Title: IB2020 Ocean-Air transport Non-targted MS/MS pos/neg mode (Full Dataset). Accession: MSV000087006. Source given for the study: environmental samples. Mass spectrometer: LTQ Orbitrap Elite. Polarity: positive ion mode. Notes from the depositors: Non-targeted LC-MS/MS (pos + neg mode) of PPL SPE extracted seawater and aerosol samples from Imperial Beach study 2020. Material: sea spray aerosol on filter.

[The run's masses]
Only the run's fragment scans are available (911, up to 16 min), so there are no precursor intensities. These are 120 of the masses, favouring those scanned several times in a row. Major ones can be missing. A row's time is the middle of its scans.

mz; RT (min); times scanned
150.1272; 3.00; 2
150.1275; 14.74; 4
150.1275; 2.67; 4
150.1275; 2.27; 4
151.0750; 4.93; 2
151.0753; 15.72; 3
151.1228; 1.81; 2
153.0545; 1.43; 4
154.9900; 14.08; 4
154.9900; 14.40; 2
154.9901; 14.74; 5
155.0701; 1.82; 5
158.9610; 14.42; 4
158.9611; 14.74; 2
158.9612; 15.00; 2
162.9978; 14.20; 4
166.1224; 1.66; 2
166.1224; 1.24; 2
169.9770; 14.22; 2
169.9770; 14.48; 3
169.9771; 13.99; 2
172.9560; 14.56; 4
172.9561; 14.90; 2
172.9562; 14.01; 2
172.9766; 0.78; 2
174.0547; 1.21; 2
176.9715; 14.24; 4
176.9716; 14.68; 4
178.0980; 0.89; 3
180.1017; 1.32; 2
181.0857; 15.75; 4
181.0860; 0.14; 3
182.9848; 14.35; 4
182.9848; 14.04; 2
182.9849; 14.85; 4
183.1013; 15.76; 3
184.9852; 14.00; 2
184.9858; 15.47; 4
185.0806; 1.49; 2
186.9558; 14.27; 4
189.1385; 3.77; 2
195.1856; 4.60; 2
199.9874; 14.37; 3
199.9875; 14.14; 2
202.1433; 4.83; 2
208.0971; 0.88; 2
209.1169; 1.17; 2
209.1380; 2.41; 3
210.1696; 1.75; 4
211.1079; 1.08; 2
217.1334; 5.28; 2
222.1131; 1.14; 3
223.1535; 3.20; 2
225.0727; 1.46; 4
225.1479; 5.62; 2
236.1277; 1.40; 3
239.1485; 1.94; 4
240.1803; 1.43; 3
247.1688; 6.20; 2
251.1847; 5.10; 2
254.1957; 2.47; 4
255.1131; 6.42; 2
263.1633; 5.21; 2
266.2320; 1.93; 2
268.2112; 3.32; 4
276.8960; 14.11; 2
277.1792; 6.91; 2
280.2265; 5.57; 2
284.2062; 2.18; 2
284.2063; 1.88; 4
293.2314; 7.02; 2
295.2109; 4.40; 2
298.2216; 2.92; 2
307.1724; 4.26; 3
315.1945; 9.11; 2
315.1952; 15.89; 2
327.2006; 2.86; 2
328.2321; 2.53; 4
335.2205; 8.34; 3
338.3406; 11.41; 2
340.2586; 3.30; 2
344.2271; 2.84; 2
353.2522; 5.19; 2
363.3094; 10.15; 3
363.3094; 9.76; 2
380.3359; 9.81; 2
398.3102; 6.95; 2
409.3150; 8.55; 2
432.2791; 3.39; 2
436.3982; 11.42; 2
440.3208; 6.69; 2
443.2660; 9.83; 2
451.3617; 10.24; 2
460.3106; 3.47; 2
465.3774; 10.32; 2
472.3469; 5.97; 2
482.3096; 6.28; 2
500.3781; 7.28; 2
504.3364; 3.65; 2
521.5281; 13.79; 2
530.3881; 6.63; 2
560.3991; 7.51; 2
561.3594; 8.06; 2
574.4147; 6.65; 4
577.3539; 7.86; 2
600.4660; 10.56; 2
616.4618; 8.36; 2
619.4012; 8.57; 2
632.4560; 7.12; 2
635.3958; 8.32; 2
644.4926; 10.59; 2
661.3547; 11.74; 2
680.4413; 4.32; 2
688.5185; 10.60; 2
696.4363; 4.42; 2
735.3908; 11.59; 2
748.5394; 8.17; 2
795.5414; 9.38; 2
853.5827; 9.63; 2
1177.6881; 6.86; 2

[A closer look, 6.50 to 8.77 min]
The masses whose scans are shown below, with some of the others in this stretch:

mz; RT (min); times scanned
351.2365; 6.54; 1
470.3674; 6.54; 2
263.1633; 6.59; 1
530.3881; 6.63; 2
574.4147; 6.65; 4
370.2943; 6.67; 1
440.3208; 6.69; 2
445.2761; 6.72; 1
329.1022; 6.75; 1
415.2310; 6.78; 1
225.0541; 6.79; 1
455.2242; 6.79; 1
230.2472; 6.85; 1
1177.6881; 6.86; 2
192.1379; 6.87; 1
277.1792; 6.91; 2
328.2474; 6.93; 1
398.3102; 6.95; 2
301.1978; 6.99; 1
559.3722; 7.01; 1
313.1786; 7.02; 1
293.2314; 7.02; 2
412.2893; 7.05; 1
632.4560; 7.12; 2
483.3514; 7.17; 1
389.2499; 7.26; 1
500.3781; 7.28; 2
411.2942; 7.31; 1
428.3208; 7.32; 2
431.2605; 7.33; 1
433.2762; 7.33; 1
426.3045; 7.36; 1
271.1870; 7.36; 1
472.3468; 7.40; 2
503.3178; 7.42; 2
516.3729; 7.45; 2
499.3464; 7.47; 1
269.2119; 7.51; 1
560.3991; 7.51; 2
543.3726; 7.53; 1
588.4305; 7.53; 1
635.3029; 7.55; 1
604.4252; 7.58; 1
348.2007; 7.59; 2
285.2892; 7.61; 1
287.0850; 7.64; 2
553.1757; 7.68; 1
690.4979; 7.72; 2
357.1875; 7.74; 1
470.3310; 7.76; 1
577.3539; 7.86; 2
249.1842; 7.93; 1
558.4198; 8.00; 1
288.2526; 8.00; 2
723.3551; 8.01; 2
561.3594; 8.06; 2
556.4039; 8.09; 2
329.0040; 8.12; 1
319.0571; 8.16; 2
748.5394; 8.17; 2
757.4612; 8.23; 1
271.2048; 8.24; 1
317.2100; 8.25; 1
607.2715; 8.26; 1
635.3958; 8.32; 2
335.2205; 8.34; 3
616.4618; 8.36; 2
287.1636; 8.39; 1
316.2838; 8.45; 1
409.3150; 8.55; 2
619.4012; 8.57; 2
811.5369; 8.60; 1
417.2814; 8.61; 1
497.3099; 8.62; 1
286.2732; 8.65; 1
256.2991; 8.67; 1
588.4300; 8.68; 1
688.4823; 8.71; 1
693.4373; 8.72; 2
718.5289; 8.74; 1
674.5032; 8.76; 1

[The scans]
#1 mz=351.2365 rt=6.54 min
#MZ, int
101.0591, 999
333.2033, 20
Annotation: The ion is C17H35O7+. Another ion of the same compound would help confirm this. Confidence 0.93.

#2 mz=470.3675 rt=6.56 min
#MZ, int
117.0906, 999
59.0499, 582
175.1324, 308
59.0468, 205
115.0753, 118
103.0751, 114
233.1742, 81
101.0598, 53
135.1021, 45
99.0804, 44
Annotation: Peaks explained: 175.1324 C9H19O3+, 117.0906 C6H13O2+, 115.0753 C6H11O2+, 59.0499 C3H7O+. Likely formula C23H48O8 ([M+NH4]+, ion C23H52NO8+). Confidence 0.97. Class: Organooxygen compounds.
Ranked candidates for C23H48O8 [M+NH4]+:
- CCOC(C)COC(C)COC(C)COC(C)COC(C)COC(C)COC(C)CO: 24%
- CCOCC(C)OCC(C)OCC(C)OCC(C)OCC(C)OCC(C)OCC(C)O: 22%
- other: 54%

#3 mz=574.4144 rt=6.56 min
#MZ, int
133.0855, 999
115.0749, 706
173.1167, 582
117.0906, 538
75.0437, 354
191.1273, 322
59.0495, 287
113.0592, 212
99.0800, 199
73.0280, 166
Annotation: Fragments: 191.1273 C9H19O4+, 173.1167 C9H17O3+, 133.0855 C6H13O3+, 117.0906 C6H13O2+, 115.0749 C6H11O2+, 75.0437 C3H7O2+. Likely formula C27H56O11 ([M+NH4]+, ion C27H60NO11+). Confidence 0.95.

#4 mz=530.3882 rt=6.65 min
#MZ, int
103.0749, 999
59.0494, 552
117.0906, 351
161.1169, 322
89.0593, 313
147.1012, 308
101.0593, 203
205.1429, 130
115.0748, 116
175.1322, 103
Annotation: Fragments: 161.1169 C8H17O3+, 147.1012 C7H15O3+, 117.0906 C6H13O2+, 103.0749 C5H11O2+, 89.0593 C4H9O2+, 59.0494 C3H7O+. Likely formula C25H52O10 ([M+NH4]+, ion C25H56NO10+). Confidence 0.93. Class: Organooxygen compounds.
Ranked candidates for C25H52O10 [M+NH4]+:
- CC(CO)OCC(C)OCC(C)OCC(C)OCC(C)OCC(C)OCC(C)OCCOCCO (in silico): 13%
- other: 87%

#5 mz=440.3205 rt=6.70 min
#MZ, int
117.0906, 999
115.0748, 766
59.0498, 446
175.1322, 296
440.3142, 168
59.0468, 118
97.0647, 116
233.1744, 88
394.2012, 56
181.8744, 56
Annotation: Fragments: 117.0906 C6H13O2+, 115.0748 C6H11O2+, 59.0498 C3H7O+. Likely formula C21H42O8 ([M+NH4]+, ion C21H46NO8+). Confidence 0.94. Class: Organooxygen compounds.
Ranked candidates for C21H42O8 [M+NH4]+:
- CC(O)COC(C)COC(C)COC(C)COC(C)COC(C)COCC1CO1 (in silico): 11%
- CC(CO)OCC(C)OCC(C)OCC(C)OCC(C)OCC(C)OCC1CO1 (in silico): 4%
- other: 85%

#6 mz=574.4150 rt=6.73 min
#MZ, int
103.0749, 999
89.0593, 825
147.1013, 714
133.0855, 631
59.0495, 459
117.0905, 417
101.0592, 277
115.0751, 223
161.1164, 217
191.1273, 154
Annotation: Assigned product ions: 147.1013 C7H15O3+, 133.0855 C6H13O3+, 117.0905 C6H13O2+, 103.0749 C5H11O2+, 89.0593 C4H9O2+, 59.0495 C3H7O+. Likely formula C27H56O11 ([M+NH4]+, ion C27H60NO11+). Confidence 0.94. Class: Organooxygen compounds.

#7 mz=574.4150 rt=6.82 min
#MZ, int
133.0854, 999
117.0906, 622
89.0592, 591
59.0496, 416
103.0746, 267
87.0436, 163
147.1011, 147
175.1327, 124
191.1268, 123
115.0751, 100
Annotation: Peaks explained: 133.0854 C6H13O3+, 117.0906 C6H13O2+. Likely formula C27H56O11 ([M+NH4]+, ion C27H60NO11+). Confidence 0.96. Class: Organooxygen compounds.
Ranked candidates for C27H56O11 [M+NH4]+:
- CC(CO)OCC(C)OCC(C)OCC(C)OCC(C)OCC(C)OCC(C)OCCOCCOCCO (in silico): 11%
- other: 89%

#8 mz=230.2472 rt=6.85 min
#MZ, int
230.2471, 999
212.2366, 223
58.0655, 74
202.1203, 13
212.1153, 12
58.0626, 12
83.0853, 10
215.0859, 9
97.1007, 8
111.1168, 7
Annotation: Assigned ions: 212.2366 C14H30N+, 83.0853 C6H11+, 58.0655 C3H8N+. The ion is C14H32NO+. Confidence 0.90.

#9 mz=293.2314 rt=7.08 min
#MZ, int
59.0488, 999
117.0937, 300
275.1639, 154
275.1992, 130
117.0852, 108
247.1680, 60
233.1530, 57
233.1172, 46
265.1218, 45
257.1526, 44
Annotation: Likely formula C15H32O5 ([M+H]+, ion C15H33O5+). Confidence 0.95. Class: Organooxygen compounds.
Ranked candidates for C15H32O5 [M+H]+:
- CC(O)COC(C)COC(C)COC(C)COC(C)C: 12%
- CC(C)OC(C)COC(C)COC(C)COC(C)CO: 5%
- other: 83%

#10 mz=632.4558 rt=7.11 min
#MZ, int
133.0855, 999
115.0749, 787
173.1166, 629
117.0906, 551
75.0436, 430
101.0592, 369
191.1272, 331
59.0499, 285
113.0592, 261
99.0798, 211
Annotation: Likely formula C30H62O12 ([M+NH4]+, ion C30H66NO12+). Confidence 0.93.

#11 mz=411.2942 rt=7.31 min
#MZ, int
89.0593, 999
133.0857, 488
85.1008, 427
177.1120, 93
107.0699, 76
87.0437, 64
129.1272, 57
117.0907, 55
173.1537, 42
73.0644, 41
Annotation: Fragment formulas: 177.1120 C8H17O4+, 133.0857 C6H13O3+, 107.0699 C4H11O3+, 89.0593 C4H9O2+, 87.0437 C4H7O2+, 85.1008 C6H13+. Likely formula C20H42O8 ([M+H]+, ion C20H43O8+). Confidence 0.98. Class: Organooxygen compounds.
Ranked candidates for C20H42O8 [M+H]+:
- CCCCCCOCCOCCOCCOCCOCCOCCOCCO: 39%
- CCC(C)CCOCCOCCOCCOCCOCCOCCOCCO: 6%
- other: 55%

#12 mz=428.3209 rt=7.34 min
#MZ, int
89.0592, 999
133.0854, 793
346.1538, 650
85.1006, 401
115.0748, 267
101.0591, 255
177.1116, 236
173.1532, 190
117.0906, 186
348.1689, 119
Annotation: Elutes with scan 11, and together they fit one molecule, C20H42O8, as [M+H]+ there and [M+NH4]+ here. That would make the ion C20H46NO8+.
Ranked candidates for C20H42O8 [M+NH4]+:
- CCCCCCOCCOCCOCCOCCOCCOCCOCCO: 47%
- CCC(C)CCOCCOCCOCCOCCOCCOCCOCCO: 12%
- other: 41%

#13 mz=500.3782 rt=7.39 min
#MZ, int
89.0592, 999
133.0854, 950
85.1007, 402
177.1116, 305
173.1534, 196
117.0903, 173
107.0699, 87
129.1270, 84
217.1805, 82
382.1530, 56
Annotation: Fragment formulas: 133.0854 C6H13O3+, 89.0592 C4H9O2+, 85.1007 C6H13+. Likely formula C24H50O9 ([M+NH4]+, ion C24H54NO9+). Confidence 0.96. Class: Organooxygen compounds.
Ranked candidates for C24H50O9 [M+NH4]+:
- CCCCCCOCCOCCOCCOCCOCCOCCOCCOCCOCC: 35%
- CCCCCCCCOCCOCCOCCOCCOCCOCCOCCOCCO: 3%
- other: 62%

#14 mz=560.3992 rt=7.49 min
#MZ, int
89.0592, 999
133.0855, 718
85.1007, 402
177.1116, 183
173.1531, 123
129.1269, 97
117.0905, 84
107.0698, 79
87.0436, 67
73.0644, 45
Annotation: Assigned ions: 133.0855 C6H13O3+, 89.0592 C4H9O2+, 85.1007 C6H13+. [M+NH4]+ of C26H54O11; best candidate, uncertain: CCCCCCOCCOCCOCCOCCOCCOCCOCCOCCOCCOCCO. Confidence 0.52. Class: Organooxygen compounds.
Ranked candidates for C26H54O11 [M+NH4]+:
- CCCCCCOCCOCCOCCOCCOCCOCCOCCOCCOCCOCCO: 52%
- CCC(C)CCOCCOCCOCCOCCOCCOCCOCCOCCOCCOCCO (in silico): 3%
- other: 45%

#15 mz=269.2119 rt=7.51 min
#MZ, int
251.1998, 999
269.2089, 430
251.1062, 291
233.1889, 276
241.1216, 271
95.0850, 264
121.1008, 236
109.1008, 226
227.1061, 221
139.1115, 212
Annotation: Small ions: 139.1115 C9H15O+, 121.1008 C9H13+, 109.1008 C8H13+, 95.0850 C7H11+.

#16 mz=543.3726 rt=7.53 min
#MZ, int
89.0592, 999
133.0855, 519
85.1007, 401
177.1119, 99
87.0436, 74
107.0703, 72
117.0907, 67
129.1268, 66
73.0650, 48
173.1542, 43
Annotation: Comes out with scan 14, and the two masses fit one molecule, C26H54O11, as [M+NH4]+ there and [M+H]+ here. The ion is then C26H55O11+.

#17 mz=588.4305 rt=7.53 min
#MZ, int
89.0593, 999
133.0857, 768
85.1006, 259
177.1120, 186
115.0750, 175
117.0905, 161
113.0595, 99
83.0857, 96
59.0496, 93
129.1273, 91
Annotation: Assigned product ions: 133.0857 C6H13O3+, 89.0593 C4H9O2+. Likely formula C28H58O11 ([M+NH4]+, ion C28H62NO11+). Confidence 0.92. Class: Organooxygen compounds.
Ranked candidates for C28H58O11 [M+NH4]+:
- CCCCCCOCCOCCOCCOCCOCCOCCOCCOCCOCCOCCOCC: 13%
- CCCCCCCCOCCOCCOCCOCCOCCOCCOCCOCCOCCOCCO: 4%
- other: 83%

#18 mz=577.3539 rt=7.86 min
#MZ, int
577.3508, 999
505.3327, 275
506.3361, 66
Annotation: Likely formula C27H54O11 ([M+Na]+, ion C27H54NaO11+). Confidence 0.91. Class: Organooxygen compounds. Another ion of the same compound would help confirm this.

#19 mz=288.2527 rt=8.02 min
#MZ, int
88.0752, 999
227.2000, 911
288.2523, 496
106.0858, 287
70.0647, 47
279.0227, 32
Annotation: Fragments: 227.2000 C14H27O2+, 88.0752 C4H10NO+. Lauryl diethanolamide, CCCCCCCCCCCC(=O)N(CCO)CCO or a close isomer (C16H33NO3, [M+H]+). Confidence 0.96. Class: Fatty Acyls.
Ranked candidates for C16H33NO3 [M+H]+:
- Lauryl diethanolamide, CCCCCCCCCCCC(=O)N(CCO)CCO: 15%
- other: 85%

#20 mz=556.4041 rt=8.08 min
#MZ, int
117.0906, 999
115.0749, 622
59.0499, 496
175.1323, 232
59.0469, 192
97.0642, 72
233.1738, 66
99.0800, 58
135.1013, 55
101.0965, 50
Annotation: Peaks explained: 117.0906 C6H13O2+, 115.0749 C6H11O2+, 59.0499 C3H7O+. Likely formula C27H54O10 ([M+NH4]+, ion C27H58NO10+). Confidence 0.86. Class: Organooxygen compounds.

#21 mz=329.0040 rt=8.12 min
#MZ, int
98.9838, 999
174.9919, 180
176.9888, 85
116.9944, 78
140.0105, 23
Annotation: Tentative composition C9H19Cl3O4P+. What was isolated is the M+2 isotope of that ion. Confidence 0.77.

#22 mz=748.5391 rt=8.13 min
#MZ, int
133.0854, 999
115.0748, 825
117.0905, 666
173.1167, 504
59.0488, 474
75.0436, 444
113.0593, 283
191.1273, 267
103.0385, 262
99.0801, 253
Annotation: Fragment formulas: 133.0854 C6H13O3+, 117.0905 C6H13O2+, 115.0748 C6H11O2+. Likely formula C36H74O14 ([M+NH4]+, ion C36H78NO14+). Confidence 0.83.
Ranked candidates for C36H74O14 [M+NH4]+:
- CC(O)COC(C)COC(C)COC(C)COC(C)COC(C)COC(C)COC(C)COC(C)COC(C)COC(C)COCC(O)CO (in silico): 4%
- OCCCOCCCOCCCOCCCOCC(COCCCOCCCOCCCOCCCO)OCCCOCCCOCCCO: 3%
- CC(O)COC(C)COC(C)COC(C)COC(C)COC(C)COC(C)COC(C)COC(C)COC(C)COC(C)COC(CO)CO (in silico): 3%
- other: 90%

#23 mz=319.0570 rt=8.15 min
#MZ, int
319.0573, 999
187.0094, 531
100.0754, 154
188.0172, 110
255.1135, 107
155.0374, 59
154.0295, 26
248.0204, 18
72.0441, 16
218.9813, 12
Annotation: Assigned ions: 255.1135 C10H20N2NaO2S+, 188.0172 C5H11NNaOS2+, 154.0295 C5H9NNaOS+, 100.0754 C5H10NO+. Likely formula C10H20N2O2S3 ([M+Na]+, ion C10H20N2NaO2S3+). Confidence 0.80.
Ranked candidates for C10H20N2O2S3 [M+Na]+:
- CCN(CC)C(=O)SSSC(=O)N(CC)CC (in silico): 20%
- other: 80%

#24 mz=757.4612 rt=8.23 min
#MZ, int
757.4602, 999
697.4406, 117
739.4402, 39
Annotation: Precursor loses C2H4O2 to 697.4406. Tentative composition C42H65N2O10+. This scan alone may not settle the call. Confidence 0.86.

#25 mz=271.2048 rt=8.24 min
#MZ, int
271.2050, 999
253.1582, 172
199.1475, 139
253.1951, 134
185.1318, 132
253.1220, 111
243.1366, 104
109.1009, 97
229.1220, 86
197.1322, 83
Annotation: Precursor loses H2O to 253.1951. Peaks explained: 253.1951 C19H25+, 199.1475 C15H19+, 185.1318 C14H17+. The ion is C19H27O+. Confidence 0.99.

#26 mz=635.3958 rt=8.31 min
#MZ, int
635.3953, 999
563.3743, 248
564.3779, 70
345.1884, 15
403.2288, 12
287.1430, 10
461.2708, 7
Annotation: Likely formula C30H60O12 ([M+Na]+, ion C30H60NaO12+). Another ion of the same compound would help confirm this. Confidence 0.78.

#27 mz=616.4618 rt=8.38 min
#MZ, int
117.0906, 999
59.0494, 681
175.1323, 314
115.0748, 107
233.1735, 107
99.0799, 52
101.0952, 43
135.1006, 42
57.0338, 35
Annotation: Fragment formulas: 117.0906 C6H13O2+, 59.0494 C3H7O+. Likely PPG (10), CC(O)COC(C)COC(C)COC(C)COC(C)COC(C)COC(C)COC(C)COC(C)COC(C)CO (C30H62O11, [M+NH4]+). Confidence 0.81. Class: Organooxygen compounds.
Ranked candidates for C30H62O11 [M+NH4]+:
- PPG (10), CC(O)COC(C)COC(C)COC(C)COC(C)COC(C)COC(C)COC(C)COC(C)COC(C)CO: 81%
- CC(O)COC(C)COC(C)COC(C)COC(C)COCC(C)OCC(C)OCC(C)OCC(C)OCC(C)O: 6%
- other: 13%

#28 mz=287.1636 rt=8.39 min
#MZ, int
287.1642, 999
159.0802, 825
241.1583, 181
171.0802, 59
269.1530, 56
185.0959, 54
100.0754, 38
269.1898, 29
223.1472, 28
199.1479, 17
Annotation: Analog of 1,4a-dimethyl-9-oxo-7-propan-2-yl-3,4,10,10a-tetrahydro-2H-phenanthrene-1-carboxylic acid (CC(C)c1ccc2c(c1)C(=O)CC1C(C)(C(=O)O)CCCC21C); mass difference -28.0313, -C2H4. Likely C18H22O3, observed as [M+H]+. The scaffold is a hypothesis.

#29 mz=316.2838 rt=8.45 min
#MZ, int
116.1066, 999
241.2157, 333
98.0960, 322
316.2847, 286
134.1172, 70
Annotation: Fragments: 241.2157 C15H29O2+, 116.1066 C6H14NO+, 98.0960 C6H12N+. Likely formula C18H37NO3 ([M+H]+, ion C18H38NO3+). Confidence 0.99. Class: Fatty Acyls.
Ranked candidates for C18H37NO3 [M+H]+:
- N,N-bis(2-hydroxypropyl)dodecanamide, CCCCCCCCCCCC(=O)N(CC(C)O)CC(C)O: 24%
- other: 76%

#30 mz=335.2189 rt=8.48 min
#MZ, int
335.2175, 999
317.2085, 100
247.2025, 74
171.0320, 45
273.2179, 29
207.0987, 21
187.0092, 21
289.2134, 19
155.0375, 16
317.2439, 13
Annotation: Precursor loses H2O to 317.2085, CH2O2 to 289.2134. Likely formula C18H32O4 ([M+Na]+, ion C18H32NaO4+). This scan alone may not settle the call. Confidence 0.70.

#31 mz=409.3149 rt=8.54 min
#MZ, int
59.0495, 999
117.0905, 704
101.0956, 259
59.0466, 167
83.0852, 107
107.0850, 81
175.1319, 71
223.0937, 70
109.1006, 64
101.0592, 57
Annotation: Assigned ions: 175.1319 C9H19O3+, 117.0905 C6H13O2+, 107.0850 C8H11+, 101.0956 C6H13O+, 83.0852 C6H11+, 59.0495 C3H7O+. Likely formula C21H44O7 ([M+H]+, ion C21H45O7+). Confidence 0.74. Class: Organooxygen compounds.
Ranked candidates for C21H44O7 [M+H]+:
- CC(O)COC(C)COC(C)COC(C)COC(C)COC(C)COC(C)C (in silico): 9%
- CC(C)OC(C)COC(C)COC(C)COC(C)COC(C)COC(C)CO: 4%
- other: 87%

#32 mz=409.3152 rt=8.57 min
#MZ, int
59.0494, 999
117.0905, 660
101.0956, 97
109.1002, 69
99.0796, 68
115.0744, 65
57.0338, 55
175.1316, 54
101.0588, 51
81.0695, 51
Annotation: Assigned ions: 117.0905 C6H13O2+, 115.0744 C6H11O2+, 109.1002 C8H13+, 101.0956 C6H13O+, 99.0796 C6H11O+, 59.0494 C3H7O+. Likely formula C21H44O7 ([M+H]+, ion C21H45O7+). Confidence 0.74. Class: Organooxygen compounds.
Ranked candidates for C21H44O7 [M+H]+:
- CC(O)COC(C)COC(C)COC(C)COC(C)COC(C)COC(C)C (in silico): 11%
- CC(C)OC(C)COC(C)COC(C)COC(C)COC(C)COC(C)CO: 5%
- COCCOC(C)COC(C)COC(C)COC(C)COC(C)COC(C)C: 4%
- CCCOC(C)COC(C)COC(C)COC(C)COC(C)COC(C)CO (in silico): 3%
- other: 77%

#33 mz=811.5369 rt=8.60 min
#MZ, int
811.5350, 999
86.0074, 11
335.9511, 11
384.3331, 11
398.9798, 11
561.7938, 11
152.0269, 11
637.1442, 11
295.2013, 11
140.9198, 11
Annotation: Tentative composition C39H80NaO15+. Another ion of the same compound would help confirm this.

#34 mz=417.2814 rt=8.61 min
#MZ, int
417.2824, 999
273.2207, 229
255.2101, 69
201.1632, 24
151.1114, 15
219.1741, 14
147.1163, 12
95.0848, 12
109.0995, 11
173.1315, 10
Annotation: Likely formula C20H42O7 ([M+Na]+, ion C20H42NaO7+). Another ion of the same compound would help confirm this. Confidence 0.80.

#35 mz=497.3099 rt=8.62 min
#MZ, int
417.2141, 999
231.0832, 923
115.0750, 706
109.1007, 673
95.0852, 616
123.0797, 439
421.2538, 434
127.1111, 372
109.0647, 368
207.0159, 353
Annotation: Tentative composition C27H45O8+. Confidence 0.68.
Ranked candidates for C27H44O8 [M+H]+:
- Pregnanediol glucuronide, CC(O)C1CCC2C3CCC4CC(OC5OC(C(=O)O)C(O)C(O)C5O)CCC4(C)C3CCC12C: 15%
- other: 85%

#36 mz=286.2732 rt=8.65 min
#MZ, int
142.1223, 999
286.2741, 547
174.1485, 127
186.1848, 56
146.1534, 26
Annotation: Peaks explained: 186.1848 C11H24NO+, 174.1485 C9H20NO2+, 142.1223 C8H16NO+. The ion is C17H36NO2+. Confidence 0.99.

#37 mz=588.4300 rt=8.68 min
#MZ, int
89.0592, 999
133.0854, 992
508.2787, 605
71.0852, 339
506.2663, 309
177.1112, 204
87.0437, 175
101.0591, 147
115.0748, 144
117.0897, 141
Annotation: Peaks explained: 133.0854 C6H13O3+, 89.0592 C4H9O2+. Tentative composition C28H62NO11+. Confidence 0.65. Class: Organooxygen compounds.
Ranked candidates for C28H58O11 [M+NH4]+:
- CCCCCCCCOCCOCCOCCOCCOCCOCCOCCOCCOCCOCCO: 30%
- other: 70%

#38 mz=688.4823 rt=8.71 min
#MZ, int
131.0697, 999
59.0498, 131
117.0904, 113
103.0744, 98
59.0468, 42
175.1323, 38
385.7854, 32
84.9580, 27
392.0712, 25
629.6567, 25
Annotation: Likely formula C33H66O13 ([M+NH4]+, ion C33H70NO13+). This scan alone may not settle the call. Confidence 0.89.
Ranked candidates for C33H66O13 [M+NH4]+:
- CC(O)COC(C)COC(C)COC(C)COC(C)COC(C)COC(C)COC(C)COC(C)COC(C)COC(C)C(=O)O (in silico): 9%
- CC(O)COC(C)COC(C)COC(C)COC(C)COC(C)COC(C)COC(C)COC(C)COC(C)COCCC(=O)O: 7%
- other: 84%

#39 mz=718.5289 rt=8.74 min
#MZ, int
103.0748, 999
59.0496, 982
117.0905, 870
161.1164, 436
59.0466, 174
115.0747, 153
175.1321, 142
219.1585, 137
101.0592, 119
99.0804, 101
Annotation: Fragments: 103.0748 C5H11O2+, 59.0496 C3H7O+. Likely formula C35H72O13 ([M+NH4]+, ion C35H76NO13+). Confidence 0.73. Class: Organooxygen compounds.

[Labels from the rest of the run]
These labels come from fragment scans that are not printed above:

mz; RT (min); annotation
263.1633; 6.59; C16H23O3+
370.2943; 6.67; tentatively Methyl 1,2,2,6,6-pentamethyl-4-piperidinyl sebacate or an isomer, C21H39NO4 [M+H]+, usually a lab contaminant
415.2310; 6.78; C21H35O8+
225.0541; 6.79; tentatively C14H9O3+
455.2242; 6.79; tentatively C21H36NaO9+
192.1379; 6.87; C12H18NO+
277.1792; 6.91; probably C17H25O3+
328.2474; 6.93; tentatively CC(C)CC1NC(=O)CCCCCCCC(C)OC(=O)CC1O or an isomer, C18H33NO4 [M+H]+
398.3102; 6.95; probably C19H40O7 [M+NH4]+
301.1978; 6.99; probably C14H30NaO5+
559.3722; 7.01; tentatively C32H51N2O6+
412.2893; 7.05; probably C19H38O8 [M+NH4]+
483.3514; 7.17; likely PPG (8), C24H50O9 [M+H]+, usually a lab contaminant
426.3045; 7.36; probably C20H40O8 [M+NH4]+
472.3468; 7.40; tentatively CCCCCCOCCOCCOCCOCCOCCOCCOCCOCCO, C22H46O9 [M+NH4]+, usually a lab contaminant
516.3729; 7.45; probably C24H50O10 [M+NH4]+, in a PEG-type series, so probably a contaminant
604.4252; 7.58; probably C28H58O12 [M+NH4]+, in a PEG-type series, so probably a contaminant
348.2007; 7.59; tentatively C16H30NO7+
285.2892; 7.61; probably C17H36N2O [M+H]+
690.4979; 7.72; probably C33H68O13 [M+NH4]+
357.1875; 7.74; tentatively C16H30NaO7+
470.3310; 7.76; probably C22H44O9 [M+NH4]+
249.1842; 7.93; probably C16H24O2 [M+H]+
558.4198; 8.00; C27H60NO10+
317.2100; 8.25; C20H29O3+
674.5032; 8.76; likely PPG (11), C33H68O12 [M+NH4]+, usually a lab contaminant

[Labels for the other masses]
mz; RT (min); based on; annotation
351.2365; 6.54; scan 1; probably C17H35O7+
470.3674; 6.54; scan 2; probably C23H48O8 [M+NH4]+
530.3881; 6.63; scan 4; probably C25H52O10 [M+NH4]+
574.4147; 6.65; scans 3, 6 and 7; probably C27H56O11 [M+NH4]+
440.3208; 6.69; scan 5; probably C21H42O8 [M+NH4]+
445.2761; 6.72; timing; probably [M+Na]+ of the molecule that gives 440.3208 (C21H42O8)
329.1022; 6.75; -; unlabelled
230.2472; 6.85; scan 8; C14H32NO+
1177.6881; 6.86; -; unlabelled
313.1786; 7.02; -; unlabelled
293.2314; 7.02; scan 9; probably C15H32O5 [M+H]+
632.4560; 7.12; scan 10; probably C30H62O12 [M+NH4]+
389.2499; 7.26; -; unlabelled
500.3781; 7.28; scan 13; probably C24H50O9 [M+NH4]+
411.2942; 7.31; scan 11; probably C20H42O8 [M+H]+
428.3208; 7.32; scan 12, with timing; probably [M+NH4]+ of the molecule that gives 411.2942 (C20H42O8)
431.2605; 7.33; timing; probably [M+Na]+ of the molecule that gives 426.3045 (C20H40O8)
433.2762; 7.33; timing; probably [M+Na]+ of the molecule that gives 411.2942 (C20H42O8)
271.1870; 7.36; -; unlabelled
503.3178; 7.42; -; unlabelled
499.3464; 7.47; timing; probably [M+H]+ of the molecule that gives 516.3729 (C24H50O10), in a PEG-type series, so probably a contaminant
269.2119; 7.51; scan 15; unlabelled
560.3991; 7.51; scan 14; tentatively CCCCCCOCCOCCOCCOCCOCCOCCOCCOCCOCCOCCO, C26H54O11 [M+NH4]+, usually a lab contaminant
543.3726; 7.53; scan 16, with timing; probably [M+H]+ of the molecule that gives 560.3991 (tentatively CCCCCCOCCOCCOCCOCCOCCOCCOCCOCCOCCOCCO), usually a lab contaminant
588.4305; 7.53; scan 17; probably C28H58O11 [M+NH4]+
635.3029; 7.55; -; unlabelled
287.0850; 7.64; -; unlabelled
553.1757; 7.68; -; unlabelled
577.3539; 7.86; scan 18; probably C27H54O11 [M+Na]+
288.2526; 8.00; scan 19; Lauryl diethanolamide or an isomer, C16H33NO3 [M+H]+, usually a lab contaminant
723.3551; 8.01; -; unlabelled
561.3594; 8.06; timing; probably [M+Na]+ of the molecule that gives 556.4039 (C27H54O10)
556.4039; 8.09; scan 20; probably C27H54O10 [M+NH4]+
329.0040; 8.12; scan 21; perhaps an isotope peak of C9H19Cl3O4P+
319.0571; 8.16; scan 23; probably C10H20N2O2S3 [M+Na]+
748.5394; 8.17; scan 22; probably C36H74O14 [M+NH4]+
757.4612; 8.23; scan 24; tentatively C42H65N2O10+
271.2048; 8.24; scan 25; C19H27O+
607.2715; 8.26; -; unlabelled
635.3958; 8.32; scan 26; probably C30H60O12 [M+Na]+
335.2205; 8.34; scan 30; probably C18H32O4 [M+Na]+
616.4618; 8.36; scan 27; likely PPG (10), C30H62O11 [M+NH4]+, usually a lab contaminant
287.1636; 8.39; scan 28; probably C18H22O3 [M+H]+
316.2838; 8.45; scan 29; probably C18H37NO3 [M+H]+
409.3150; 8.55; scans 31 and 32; probably C21H44O7 [M+H]+
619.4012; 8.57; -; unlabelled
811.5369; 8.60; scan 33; tentatively C39H80NaO15+
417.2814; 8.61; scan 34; probably C20H42O7 [M+Na]+
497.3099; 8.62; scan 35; tentatively C27H45O8+
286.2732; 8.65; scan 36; C17H36NO2+
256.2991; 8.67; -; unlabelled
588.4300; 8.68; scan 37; tentatively C28H62NO11+
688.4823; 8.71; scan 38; probably C33H66O13 [M+NH4]+
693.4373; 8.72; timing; probably [M+Na]+ of the molecule that gives 688.4823 (C33H66O13)
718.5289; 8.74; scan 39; probably C35H72O13 [M+NH4]+

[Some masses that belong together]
- At 6.69 min, 2 masses probably come from one molecule, C21H42O8: 440.3208 [M+NH4]+ and 445.2761 [M+Na]+.
- At 7.31 min, 3 masses probably come from one molecule, C20H42O8: 411.2942 [M+H]+, 433.2762 [M+Na]+ and 428.3208 [M+NH4]+.
- At 7.36 min, 2 masses probably come from one molecule, C20H40O8: 426.3045 [M+NH4]+ and 431.2605 [M+Na]+.
- At 7.45 min, 2 masses probably come from one molecule, C24H50O10, in a PEG-type series, so probably a contaminant: 516.3729 [M+NH4]+ and 499.3464 [M+H]+.
- At 7.51 min, 2 masses probably come from one molecule, tentatively CCCCCCOCCOCCOCCOCCOCCOCCOCCOCCOCCOCCO (C26H54O11), usually a lab contaminant: 560.3991 [M+NH4]+ and 543.3726 [M+H]+.
- At 8.09 min, 2 masses probably come from one molecule, C27H54O10: 556.4039 [M+NH4]+ and 561.3594 [M+Na]+.
- At 8.71 min, 2 masses probably come from one molecule, C33H66O13: 688.4823 [M+NH4]+ and 693.4373 [M+Na]+.